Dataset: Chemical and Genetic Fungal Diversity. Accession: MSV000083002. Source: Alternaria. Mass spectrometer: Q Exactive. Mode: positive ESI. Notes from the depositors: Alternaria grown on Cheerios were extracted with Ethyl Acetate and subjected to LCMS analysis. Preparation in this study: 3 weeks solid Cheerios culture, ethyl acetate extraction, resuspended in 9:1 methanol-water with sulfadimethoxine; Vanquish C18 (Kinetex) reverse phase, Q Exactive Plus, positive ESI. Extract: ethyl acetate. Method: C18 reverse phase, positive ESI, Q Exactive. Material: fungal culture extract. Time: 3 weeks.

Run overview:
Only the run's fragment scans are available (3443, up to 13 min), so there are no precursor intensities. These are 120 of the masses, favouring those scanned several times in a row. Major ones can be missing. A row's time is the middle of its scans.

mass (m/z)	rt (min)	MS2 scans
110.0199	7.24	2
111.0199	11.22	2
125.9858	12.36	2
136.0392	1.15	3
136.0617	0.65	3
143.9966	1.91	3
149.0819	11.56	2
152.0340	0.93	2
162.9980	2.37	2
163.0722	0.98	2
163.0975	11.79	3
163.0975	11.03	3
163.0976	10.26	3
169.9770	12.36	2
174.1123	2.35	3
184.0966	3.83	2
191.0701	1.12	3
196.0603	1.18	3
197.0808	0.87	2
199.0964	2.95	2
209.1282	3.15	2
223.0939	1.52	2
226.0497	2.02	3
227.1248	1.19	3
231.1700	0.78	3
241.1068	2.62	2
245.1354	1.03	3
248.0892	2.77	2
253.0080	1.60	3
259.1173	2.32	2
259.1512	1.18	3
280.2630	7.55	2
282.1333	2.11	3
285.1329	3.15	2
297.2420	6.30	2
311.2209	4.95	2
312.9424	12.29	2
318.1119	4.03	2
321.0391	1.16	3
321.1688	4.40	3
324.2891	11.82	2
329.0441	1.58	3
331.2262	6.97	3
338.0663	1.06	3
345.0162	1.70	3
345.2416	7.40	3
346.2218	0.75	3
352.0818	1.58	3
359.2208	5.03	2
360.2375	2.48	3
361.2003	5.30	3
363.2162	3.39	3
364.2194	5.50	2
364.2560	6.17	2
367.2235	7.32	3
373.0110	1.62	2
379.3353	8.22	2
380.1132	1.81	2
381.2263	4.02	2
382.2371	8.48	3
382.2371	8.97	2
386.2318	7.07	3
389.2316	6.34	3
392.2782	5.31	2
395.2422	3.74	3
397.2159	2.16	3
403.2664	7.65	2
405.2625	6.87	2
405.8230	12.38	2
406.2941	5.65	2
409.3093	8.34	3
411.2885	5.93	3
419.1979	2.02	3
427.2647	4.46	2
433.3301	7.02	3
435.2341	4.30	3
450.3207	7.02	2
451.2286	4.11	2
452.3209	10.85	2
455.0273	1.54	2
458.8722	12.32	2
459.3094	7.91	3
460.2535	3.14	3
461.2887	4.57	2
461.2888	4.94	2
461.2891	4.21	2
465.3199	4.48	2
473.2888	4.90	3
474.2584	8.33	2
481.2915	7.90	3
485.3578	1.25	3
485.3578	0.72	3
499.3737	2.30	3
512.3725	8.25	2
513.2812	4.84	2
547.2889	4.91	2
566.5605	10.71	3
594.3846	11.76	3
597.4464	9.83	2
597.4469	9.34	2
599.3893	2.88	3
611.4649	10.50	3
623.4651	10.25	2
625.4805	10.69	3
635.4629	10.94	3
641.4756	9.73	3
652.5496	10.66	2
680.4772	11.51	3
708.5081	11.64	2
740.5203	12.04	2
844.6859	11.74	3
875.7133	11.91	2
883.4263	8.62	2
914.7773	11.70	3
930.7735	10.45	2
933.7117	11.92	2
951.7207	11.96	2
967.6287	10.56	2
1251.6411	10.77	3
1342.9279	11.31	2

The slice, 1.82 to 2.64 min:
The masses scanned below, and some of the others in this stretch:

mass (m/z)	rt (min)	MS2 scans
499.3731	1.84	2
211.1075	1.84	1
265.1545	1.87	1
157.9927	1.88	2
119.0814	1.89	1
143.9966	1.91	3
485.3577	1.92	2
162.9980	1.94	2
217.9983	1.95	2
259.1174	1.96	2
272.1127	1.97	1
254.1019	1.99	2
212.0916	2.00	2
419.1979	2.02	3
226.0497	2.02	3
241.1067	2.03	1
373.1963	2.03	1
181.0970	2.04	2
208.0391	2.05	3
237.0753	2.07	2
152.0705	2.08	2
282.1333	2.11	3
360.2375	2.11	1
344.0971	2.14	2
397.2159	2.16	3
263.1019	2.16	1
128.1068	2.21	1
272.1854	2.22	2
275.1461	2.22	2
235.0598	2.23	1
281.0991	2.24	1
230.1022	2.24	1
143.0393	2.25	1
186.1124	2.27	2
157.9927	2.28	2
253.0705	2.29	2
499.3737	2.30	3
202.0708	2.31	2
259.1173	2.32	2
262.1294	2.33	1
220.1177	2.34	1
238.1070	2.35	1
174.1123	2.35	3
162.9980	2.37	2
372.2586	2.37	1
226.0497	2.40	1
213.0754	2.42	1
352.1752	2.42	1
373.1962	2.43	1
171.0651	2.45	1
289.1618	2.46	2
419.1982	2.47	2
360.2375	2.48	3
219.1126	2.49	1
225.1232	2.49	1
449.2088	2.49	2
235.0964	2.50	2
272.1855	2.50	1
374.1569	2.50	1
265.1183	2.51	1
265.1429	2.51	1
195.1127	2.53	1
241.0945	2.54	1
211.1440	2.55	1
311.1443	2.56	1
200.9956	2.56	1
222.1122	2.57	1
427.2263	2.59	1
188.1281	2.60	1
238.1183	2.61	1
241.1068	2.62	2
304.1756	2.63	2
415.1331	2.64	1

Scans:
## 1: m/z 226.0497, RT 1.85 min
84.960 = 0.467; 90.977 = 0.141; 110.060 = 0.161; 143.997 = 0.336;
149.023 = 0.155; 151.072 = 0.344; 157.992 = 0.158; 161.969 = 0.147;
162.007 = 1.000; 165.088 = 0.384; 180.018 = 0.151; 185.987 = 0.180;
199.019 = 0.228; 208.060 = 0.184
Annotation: Reads as calcium adduct ion (CaC7H12N3O3+). This scan alone may not settle the call.

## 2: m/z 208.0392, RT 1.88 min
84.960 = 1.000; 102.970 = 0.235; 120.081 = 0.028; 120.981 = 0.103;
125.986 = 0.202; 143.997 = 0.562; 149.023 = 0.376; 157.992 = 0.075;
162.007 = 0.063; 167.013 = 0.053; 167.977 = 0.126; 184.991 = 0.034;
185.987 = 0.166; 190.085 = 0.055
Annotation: Likely inorganic or metal-containing ion.

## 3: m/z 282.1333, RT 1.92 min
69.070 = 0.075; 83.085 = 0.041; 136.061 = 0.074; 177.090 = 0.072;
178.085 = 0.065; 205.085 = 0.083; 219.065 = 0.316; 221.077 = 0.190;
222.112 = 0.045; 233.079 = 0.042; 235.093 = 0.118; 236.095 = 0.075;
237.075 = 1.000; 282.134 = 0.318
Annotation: C14H20NO5+; most likely C14H16O5 as [M+NH4]+. No structure assigned.
Assigned peaks:
69.070 C5H9+
83.085 C6H11+
177.090 C11H13O2+
178.085 C10H12NO2+
205.085 C12H13O3+
219.065 C12H11O4+
222.112 C12H16NO3+
237.075 C12H13O5+
282.134 precursor

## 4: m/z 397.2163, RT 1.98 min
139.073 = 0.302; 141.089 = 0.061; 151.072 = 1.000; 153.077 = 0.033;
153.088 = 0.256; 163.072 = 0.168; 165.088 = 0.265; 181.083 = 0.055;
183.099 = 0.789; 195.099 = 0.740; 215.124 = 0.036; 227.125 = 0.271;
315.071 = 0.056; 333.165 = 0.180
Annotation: Not annotated.

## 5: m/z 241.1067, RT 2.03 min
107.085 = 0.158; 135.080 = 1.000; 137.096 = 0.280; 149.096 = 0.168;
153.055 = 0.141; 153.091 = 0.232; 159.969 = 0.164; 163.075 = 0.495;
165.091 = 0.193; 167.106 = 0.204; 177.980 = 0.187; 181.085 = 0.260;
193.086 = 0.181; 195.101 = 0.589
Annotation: Composition C12H17O5+; not identified further.
Assigned peaks:
107.085 C8H11+
135.080 C9H11O+
137.096 C9H13O+
149.096 C10H13O+
153.055 C8H9O3+
153.091 C9H13O2+
163.075 C10H11O2+
165.091 C10H13O2+
167.106 C10H15O2+
181.085 C10H13O3+
193.086 C11H13O3+
195.101 C11H15O3+

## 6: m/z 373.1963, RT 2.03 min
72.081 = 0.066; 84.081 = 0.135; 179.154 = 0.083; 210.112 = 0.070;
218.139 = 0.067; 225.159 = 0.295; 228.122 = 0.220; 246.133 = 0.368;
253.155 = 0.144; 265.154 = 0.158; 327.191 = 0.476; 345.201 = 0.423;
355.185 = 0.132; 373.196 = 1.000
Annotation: Composition C17H29N2O7+; not identified further.
Assigned peaks:
72.081 C4H10N+
84.081 C5H10N+
179.154 C11H19N2+
210.112 C11H16NO3+
218.139 C10H20NO4+
225.159 C12H21N2O2+
228.122 C11H18NO4+
246.133 C11H20NO5+
253.155 C13H21N2O3+
265.154 C14H21N2O3+
327.191 C16H27N2O5+
345.201 C16H29N2O6+
355.185 C17H27N2O6+
373.196 precursor

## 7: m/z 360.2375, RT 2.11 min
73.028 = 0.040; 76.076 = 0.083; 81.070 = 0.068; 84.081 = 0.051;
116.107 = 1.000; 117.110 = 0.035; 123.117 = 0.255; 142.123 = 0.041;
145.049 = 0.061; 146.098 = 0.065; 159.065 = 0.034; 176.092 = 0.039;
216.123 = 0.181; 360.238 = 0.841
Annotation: C18H34NO6+; most likely C18H33NO6 as [M+H]+. No structure assigned.
Assigned peaks:
76.076 C3H10NO+
81.070 C6H9+
84.081 C5H10N+
116.107 C6H14NO+
123.117 C9H15+
142.123 C8H16NO+
145.049 C6H9O4+
216.123 C10H18NO4+
360.238 precursor

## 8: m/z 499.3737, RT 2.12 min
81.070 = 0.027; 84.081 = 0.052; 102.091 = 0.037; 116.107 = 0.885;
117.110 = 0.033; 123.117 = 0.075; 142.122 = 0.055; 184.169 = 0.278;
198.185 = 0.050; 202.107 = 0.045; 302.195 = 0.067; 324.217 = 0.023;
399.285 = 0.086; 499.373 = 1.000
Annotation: C27H51N2O6+; most likely C27H50N2O6 as [M+H]+. No structure assigned.
Assigned peaks:
84.081 C5H10N+
102.091 C5H12NO+
116.107 C6H14NO+
123.117 C9H15+
142.122 C8H16NO+
184.169 C11H22NO+
198.185 C12H24NO+
202.107 C9H16NO4+
302.195 C15H28NO5+
399.285 C21H39N2O5+
499.373 precursor

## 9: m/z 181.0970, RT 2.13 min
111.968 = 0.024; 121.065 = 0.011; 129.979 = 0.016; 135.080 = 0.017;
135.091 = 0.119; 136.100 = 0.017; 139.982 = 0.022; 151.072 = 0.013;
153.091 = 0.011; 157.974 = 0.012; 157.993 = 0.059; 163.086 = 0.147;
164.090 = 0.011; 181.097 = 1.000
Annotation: Composition C9H13N2O2+; not identified further.
Assigned peaks:
121.065 C8H9O+
135.091 C8H11N2+
136.100 C8H12N2+•
163.086 C9H11N2O+
181.097 precursor

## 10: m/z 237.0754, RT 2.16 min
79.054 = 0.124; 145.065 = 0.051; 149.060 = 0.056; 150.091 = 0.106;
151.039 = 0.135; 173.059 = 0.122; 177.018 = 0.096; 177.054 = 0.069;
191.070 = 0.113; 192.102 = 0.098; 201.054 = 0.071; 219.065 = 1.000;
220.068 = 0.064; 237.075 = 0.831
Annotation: Composition C12H13O5+; not identified further.
Assigned peaks:
79.054 C6H7+
145.065 C10H9O+
149.060 C9H9O2+
151.039 C8H7O3+
173.059 C11H9O2+
177.018 C9H5O4+
177.054 C10H9O3+
191.070 C11H11O3+
201.054 C12H9O3+
219.065 C12H11O4+
237.075 precursor

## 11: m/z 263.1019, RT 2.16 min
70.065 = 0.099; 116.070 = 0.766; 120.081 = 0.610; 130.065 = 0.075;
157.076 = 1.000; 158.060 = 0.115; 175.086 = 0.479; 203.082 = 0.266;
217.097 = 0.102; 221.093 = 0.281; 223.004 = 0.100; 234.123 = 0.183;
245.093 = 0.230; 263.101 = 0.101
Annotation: Composition C13H15N2O4+; not identified further.
Chance of each structure for C13H14N2O4 [M+H]+:
0.16 CC(=O)N1C(C(=O)O)CC2(O)c3ccccc3NC12
0.84 not listed
Assigned peaks:
70.065 C4H8N+
116.070 C5H10NO2+
120.081 C8H10N+
130.065 C9H8N+
157.076 C10H9N2+
158.060 C10H8NO+
175.086 C10H11N2O+
203.082 C11H11N2O2+
217.097 C12H13N2O2+
245.093 C13H13N2O3+
263.101 precursor

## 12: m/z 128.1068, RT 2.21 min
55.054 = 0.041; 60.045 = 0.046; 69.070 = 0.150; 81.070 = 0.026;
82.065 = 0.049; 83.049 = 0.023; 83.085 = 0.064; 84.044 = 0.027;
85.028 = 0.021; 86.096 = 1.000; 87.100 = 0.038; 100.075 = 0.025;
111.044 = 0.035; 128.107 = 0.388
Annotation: Composition C7H14NO+; not identified further.
Chance of each structure:
0.24 3-Amino-5-methylhexanoic acid, CC(C)CC(N)CC(=O)O as [M+H-H2O]+
0.05 4-butylazetidin-2-one, CCCCC1CC(=O)N1 as [M+H]+
0.04 3-Amino-4-methylhexanoic acid, CCC(C)C(N)CC(=O)O as [M+H-H2O]+
0.03 4-(2-methylpropyl)azetidin-2-one, CC(C)CC1CC(=O)N1 as [M+H]+
0.64 not listed
Assigned peaks:
55.054 C4H7+
60.045 C2H6NO+
69.070 C5H9+
82.065 C5H8N+
83.085 C6H11+
86.096 C5H12N+
128.107 precursor

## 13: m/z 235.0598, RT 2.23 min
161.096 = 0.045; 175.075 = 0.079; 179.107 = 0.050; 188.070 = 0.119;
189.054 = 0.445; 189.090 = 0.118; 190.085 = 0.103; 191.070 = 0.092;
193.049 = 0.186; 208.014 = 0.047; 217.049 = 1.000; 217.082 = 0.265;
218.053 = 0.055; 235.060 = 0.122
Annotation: C12H11O5+; most likely C12H10O5 as [M+H]+. No structure assigned.
Chance of each structure for C12H10O5 [M+H]+:
0.12 Cc1cc(=O)c2c(CC(=O)O)cc(O)cc2o1
0.08 Anhydrobrazilic Acid, COc1ccc2c(=O)c(CC(=O)O)coc2c1
0.04 6-acetyl-5,7-dihydroxy-2-methylchromen-4-one, CC(=O)c1c(O)cc2oc(C)cc(=O)c2c1O
0.76 not listed
Assigned peaks:
189.054 C11H9O3+
191.070 C11H11O3+
193.049 C10H9O4+
217.049 C12H9O4+
235.060 precursor

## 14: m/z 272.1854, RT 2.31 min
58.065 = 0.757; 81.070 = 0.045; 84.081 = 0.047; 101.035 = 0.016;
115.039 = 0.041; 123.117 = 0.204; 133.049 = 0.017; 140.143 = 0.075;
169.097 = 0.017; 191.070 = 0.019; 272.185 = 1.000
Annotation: C14H26NO4+; most likely C14H25NO4 as [M+H]+. No structure assigned. Likely class: Fatty Acyls.
Chance of each structure for C14H25NO4 [M+H]+:
0.25 COC(=O)CCC(=O)OC1CC(C)(C)NC(C)(C)C1
0.23 CC1(C)CC(OC(=O)CCCC(=O)O)CC(C)(C)N1
0.04 CC(CC(=O)OC1CC(C)(C)NC(C)(C)C1)C(=O)O
0.48 not listed
Assigned peaks:
58.065 C3H8N+
81.070 C6H9+
84.081 C5H10N+
115.039 C5H7O3+
123.117 C9H15+
140.143 C9H18N+
272.185 precursor

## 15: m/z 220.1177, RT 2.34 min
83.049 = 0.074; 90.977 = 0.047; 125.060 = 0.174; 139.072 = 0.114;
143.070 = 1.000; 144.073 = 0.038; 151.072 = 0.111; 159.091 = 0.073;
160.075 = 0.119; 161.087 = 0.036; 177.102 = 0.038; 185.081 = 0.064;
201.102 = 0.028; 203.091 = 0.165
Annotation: C9H18NO5+; most likely C9H14O5 as [M+NH4]+. No structure assigned.
Assigned peaks:
83.049 C5H7O+
125.060 C7H9O2+
143.070 C7H11O3+
185.081 C9H13O4+
203.091 C9H15O5+

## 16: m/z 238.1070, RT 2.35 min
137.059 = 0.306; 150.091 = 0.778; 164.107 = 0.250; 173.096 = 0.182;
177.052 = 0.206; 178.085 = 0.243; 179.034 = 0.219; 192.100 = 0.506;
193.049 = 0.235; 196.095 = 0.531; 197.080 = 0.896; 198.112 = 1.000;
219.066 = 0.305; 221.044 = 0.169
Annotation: Composition C12H16NO4+; not identified further.
Assigned peaks:
137.059 C8H9O2+
150.091 C9H12NO+
164.107 C10H14NO+
178.085 C10H12NO2+
179.034 C9H7O4+
193.049 C10H9O4+
197.080 C10H13O4+

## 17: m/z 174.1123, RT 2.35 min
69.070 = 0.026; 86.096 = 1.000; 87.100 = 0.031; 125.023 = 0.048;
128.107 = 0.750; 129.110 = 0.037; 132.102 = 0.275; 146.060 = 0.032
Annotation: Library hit: N-acetyl-l-leucine; C8H15NO3; [M+H]+; C(C(C)C)C(NC(C)=O)C(=O)O. The spectrum does not separate it from N-Acetyl-D-allo-isoleucine (CCC(C)C(N=C(C)O)C(=O)O).
Assigned peaks:
86.096 C5H12N+
128.107 C7H14NO+
132.102 C6H14NO2+

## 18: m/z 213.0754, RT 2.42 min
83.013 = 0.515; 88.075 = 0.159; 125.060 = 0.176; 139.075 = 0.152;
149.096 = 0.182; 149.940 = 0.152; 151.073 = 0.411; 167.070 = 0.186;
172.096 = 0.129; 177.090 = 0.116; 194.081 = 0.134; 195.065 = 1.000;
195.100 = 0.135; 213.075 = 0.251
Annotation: C10H13O5+; most likely C10H12O5 as [M+H]+. No structure assigned. Likely class: Pyrans.
Assigned peaks:
83.013 C4H3O2+
125.060 C7H9O2+
139.075 C8H11O2+
167.070 C9H11O3+
195.065 C10H11O4+
213.075 precursor

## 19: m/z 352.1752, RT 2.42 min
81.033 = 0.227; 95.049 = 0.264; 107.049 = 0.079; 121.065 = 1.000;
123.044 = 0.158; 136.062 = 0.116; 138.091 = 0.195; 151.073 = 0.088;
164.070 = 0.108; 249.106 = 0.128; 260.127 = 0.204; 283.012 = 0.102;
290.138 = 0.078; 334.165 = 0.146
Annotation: C18H26NO6+; most likely C18H25NO6 as [M+H]+. No structure assigned. Likely class: Phenols.
Chance of each structure for C18H25NO6 [M+H]+:
0.21 CC(O)C(O)C(O)C(O)C=CC=CC(=O)NCCc1ccc(O)cc1 (in silico)
0.79 not listed
Assigned peaks:
81.033 C5H5O+
95.049 C6H7O+
107.049 C7H7O+
121.065 C8H9O+
123.044 C7H7O2+
138.091 C8H12NO+
164.070 C9H10NO2+
260.127 C15H18NO3+
290.138 C16H20NO4+
334.165 C18H24NO5+

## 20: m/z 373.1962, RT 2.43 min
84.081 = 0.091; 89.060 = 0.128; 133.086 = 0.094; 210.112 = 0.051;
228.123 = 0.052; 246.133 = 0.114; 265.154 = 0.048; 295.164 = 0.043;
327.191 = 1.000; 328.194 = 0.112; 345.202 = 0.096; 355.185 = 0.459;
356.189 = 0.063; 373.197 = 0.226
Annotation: C17H29N2O7+; most likely C17H28N2O7 as [M+H]+. No structure assigned.
Assigned peaks:
84.081 C5H10N+
89.060 C4H9O2+
133.086 C6H13O3+
210.112 C11H16NO3+
228.123 C11H18NO4+
246.133 C11H20NO5+
265.154 C14H21N2O3+
295.164 C15H23N2O4+
327.191 C16H27N2O5+
345.202 C16H29N2O6+
355.185 C17H27N2O6+
373.197 precursor

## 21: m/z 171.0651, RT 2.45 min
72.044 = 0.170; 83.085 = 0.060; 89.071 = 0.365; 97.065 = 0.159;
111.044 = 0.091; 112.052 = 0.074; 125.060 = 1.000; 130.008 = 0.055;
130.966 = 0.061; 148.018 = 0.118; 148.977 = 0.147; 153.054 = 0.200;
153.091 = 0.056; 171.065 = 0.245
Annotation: C8H11O4+; most likely C8H10O4 as [M+H]+. No structure assigned.
Chance of each structure for C8H10O4 [M+H]+:
0.15 Penicillic acid, C=C(C)C(=O)C(=CC(=O)O)OC
0.06 5-hydroxy-4-methoxy-5-prop-1-en-2-ylfuran-2-one, C=C(C)C1(O)OC(=O)C=C1OC
0.79 not listed
Assigned peaks:
83.085 C6H11+
97.065 C6H9O+
111.044 C6H7O2+
125.060 C7H9O2+
153.054 C8H9O3+
171.065 precursor

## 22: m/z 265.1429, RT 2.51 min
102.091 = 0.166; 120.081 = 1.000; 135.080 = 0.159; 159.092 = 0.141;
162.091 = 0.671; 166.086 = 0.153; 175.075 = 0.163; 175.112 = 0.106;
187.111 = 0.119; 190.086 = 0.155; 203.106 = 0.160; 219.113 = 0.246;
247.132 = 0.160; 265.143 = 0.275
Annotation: Neutral losses: H2O to 247.132. By mass alone: 159.092 C10H11N2+, 135.080 C9H11O+, 120.081 C8H10N+, 102.091 C5H12NO+. Often a marker: 120.081 (phenylalanine immonium); isomers are possible.

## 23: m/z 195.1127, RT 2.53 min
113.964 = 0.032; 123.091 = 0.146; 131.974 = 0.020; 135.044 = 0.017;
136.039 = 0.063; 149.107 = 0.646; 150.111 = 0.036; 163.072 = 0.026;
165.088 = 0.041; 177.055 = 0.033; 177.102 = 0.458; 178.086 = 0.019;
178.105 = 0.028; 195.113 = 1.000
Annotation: Composition C10H15N2O2+; not identified further.
Chance of each structure for C10H14N2O2 [M+H]+:
0.11 3-ethyl-4-(1H-imidazol-5-ylmethyl)oxolan-2-one, CCC1C(=O)OCC1Cc1cnc[nH]1
0.07 Laccarin, CC(O)=C1C(O)=NC2C1=NCCC2C
0.04 3-(4,5,6,7-tetrahydro-1H-benzimidazol-2-yl)propanoic acid, O=C(O)CCc1nc2c([nH]1)CCCC2
0.78 not listed
Assigned peaks:
123.091 C7H11N2+
136.039 C7H6NO2+
149.107 C9H13N2+
177.102 C10H13N2O+
195.113 precursor

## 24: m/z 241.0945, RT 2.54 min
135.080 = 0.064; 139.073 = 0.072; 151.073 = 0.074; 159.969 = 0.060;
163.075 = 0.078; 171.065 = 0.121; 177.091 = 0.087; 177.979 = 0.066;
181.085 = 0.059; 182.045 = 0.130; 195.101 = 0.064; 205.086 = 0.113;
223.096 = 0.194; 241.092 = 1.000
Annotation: By mass alone: 171.065 C8H11O4+, 135.080 C9H11O+.

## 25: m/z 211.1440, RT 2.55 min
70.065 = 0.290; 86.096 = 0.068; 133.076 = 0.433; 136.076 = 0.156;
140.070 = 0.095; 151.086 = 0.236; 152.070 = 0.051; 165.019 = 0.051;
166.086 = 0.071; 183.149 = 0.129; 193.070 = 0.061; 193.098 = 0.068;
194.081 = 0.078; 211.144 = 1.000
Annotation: Tentatively Cyclo(proline-leucine), CC(C)CC1NC(=O)C2CCCN2C1=O or a related isomer (C11H18N2O2, [M+H]+). Likely class: Carboxylic acids and derivatives. This scan alone may not settle the call.
Assigned peaks:
70.065 C4H8N+
86.096 C5H12N+
133.076 C8H9N2+
136.076 C8H10NO+
140.070 C7H10NO2+
151.086 C8H11N2O+
152.070 C8H10NO2+
166.086 C9H12NO2+
183.149 C10H19N2O+
211.144 precursor

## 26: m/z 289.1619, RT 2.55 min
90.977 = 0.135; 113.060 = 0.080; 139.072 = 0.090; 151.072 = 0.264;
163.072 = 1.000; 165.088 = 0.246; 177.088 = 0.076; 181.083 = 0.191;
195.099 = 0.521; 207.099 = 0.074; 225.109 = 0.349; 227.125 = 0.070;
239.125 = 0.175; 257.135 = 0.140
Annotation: C10H21N6O4+; most likely C10H20N6O4 as [M+H]+. No structure assigned.

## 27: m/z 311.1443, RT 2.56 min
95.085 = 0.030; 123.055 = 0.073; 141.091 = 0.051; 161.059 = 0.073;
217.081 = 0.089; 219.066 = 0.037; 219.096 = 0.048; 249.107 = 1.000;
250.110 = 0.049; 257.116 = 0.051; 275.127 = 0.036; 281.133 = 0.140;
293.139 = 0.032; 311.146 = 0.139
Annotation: By mass alone: 141.091 C8H13O2+.

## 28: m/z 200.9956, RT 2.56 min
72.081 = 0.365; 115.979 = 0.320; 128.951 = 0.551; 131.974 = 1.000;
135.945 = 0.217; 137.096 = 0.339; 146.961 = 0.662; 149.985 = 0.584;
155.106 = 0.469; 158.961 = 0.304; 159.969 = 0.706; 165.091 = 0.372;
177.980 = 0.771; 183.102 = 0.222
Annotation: Likely inorganic or metal-containing ion.

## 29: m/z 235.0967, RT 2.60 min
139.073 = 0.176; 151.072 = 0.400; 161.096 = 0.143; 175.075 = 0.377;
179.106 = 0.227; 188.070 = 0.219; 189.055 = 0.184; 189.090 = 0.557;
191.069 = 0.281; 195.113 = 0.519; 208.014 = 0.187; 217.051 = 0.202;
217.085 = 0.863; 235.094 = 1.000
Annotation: Neutral losses: C2H6O to 189.055, C2H4O2 to 175.075, C2H2O3 to 161.096.

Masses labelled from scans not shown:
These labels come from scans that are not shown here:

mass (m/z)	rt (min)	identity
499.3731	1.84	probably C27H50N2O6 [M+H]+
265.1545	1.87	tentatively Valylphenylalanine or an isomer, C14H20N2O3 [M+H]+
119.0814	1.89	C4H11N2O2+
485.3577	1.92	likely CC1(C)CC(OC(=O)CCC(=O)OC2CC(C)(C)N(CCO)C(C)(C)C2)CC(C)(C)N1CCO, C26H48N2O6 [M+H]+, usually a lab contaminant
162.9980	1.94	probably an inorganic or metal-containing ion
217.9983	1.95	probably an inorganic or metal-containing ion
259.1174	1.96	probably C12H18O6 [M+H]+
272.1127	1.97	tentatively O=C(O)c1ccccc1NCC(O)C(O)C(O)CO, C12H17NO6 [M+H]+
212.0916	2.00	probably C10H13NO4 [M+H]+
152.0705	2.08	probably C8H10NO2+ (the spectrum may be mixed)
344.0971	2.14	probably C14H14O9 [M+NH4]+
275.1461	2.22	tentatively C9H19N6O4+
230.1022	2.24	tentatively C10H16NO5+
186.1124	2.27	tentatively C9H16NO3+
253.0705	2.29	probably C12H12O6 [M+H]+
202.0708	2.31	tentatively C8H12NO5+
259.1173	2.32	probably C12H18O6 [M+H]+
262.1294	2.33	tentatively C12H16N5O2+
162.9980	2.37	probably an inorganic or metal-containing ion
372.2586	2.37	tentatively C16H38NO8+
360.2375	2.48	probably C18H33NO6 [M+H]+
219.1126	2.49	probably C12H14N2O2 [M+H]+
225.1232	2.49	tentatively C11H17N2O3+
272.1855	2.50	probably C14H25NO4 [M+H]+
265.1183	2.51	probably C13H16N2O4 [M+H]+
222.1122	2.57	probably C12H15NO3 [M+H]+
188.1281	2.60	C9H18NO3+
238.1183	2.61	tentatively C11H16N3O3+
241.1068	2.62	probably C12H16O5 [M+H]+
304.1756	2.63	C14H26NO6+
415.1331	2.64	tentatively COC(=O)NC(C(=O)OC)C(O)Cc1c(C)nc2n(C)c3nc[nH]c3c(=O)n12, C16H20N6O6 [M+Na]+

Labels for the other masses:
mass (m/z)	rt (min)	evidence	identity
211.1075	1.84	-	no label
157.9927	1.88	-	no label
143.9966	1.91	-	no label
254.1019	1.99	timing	probably [M+H-H2O]+ of the molecule that gives 272.1127 (tentatively O=C(O)c1ccccc1NCC(O)C(O)C(O)CO)
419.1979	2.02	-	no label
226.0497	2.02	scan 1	probably a calcium adduct ion
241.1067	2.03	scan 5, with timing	probably [M+H-H2O]+ of the molecule that gives 259.1174 (C12H18O6)
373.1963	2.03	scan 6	C17H29N2O7+
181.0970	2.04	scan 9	C9H13N2O2+
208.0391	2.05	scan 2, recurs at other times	probably an inorganic or metal-containing ion (perhaps background, or a peak's tail)
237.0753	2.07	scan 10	C12H13O5+
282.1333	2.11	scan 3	probably C14H16O5 [M+NH4]+
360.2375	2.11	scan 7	probably C18H33NO6 [M+H]+
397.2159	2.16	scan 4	no label
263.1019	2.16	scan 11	C13H15N2O4+
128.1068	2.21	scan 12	C7H14NO+
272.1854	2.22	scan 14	probably C14H25NO4 [M+H]+
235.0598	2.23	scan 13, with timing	probably [M+H-H2O]+ of the molecule that gives 253.0705 (C12H12O6)
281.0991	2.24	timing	probably [M+Na]+ of the molecule that gives 259.1173 (C12H18O6)
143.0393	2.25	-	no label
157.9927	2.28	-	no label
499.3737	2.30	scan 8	probably C27H50N2O6 [M+H]+
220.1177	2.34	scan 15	probably C9H14O5 [M+NH4]+
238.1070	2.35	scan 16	C12H16NO4+
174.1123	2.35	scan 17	putatively N-acetyl-l-leucine or an isomer, C8H15NO3 [M+H]+
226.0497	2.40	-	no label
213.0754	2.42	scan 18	probably C10H12O5 [M+H]+
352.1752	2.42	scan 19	probably C18H25NO6 [M+H]+
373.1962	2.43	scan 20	probably C17H28N2O7 [M+H]+
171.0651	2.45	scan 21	probably C8H10O4 [M+H]+
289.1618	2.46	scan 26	probably C10H20N6O4 [M+H]+
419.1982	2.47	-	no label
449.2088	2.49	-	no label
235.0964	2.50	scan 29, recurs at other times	no label (perhaps background, or a peak's tail)
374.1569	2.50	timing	probably [M+Na]+ of the molecule that gives 352.1752 (C18H25NO6)
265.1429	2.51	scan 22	no label
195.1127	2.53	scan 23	C10H15N2O2+
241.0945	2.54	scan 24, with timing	probably [M+Na]+ of the molecule that gives 219.1126 (C12H14N2O2)
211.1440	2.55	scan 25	tentatively Cyclo(proline-leucine) or an isomer, C11H18N2O2 [M+H]+
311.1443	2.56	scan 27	no label
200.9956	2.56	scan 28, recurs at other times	probably an inorganic or metal-containing ion (perhaps background, or a peak's tail)
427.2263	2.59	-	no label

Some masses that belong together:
- At 1.96 min, 2 masses probably come from one molecule, C12H18O6: 259.1174 [M+H]+ and 241.1067 [M+H-H2O]+.
- At 1.97 min, 2 masses probably come from one molecule, tentatively O=C(O)c1ccccc1NCC(O)C(O)C(O)CO (C12H17NO6): 272.1127 [M+H]+ and 254.1019 [M+H-H2O]+.
- At 2.29 min, 2 masses probably come from one molecule, C12H12O6: 253.0705 [M+H]+ and 235.0598 [M+H-H2O]+.
- At 2.32 min, 2 masses probably come from one molecule, C12H18O6: 259.1173 [M+H]+ and 281.0991 [M+Na]+.
- At 2.42 min, 2 masses probably come from one molecule, C18H25NO6: 352.1752 [M+H]+ and 374.1569 [M+Na]+.
- At 2.49 min, 2 masses probably come from one molecule, C12H14N2O2: 219.1126 [M+H]+ and 241.0945 [M+Na]+.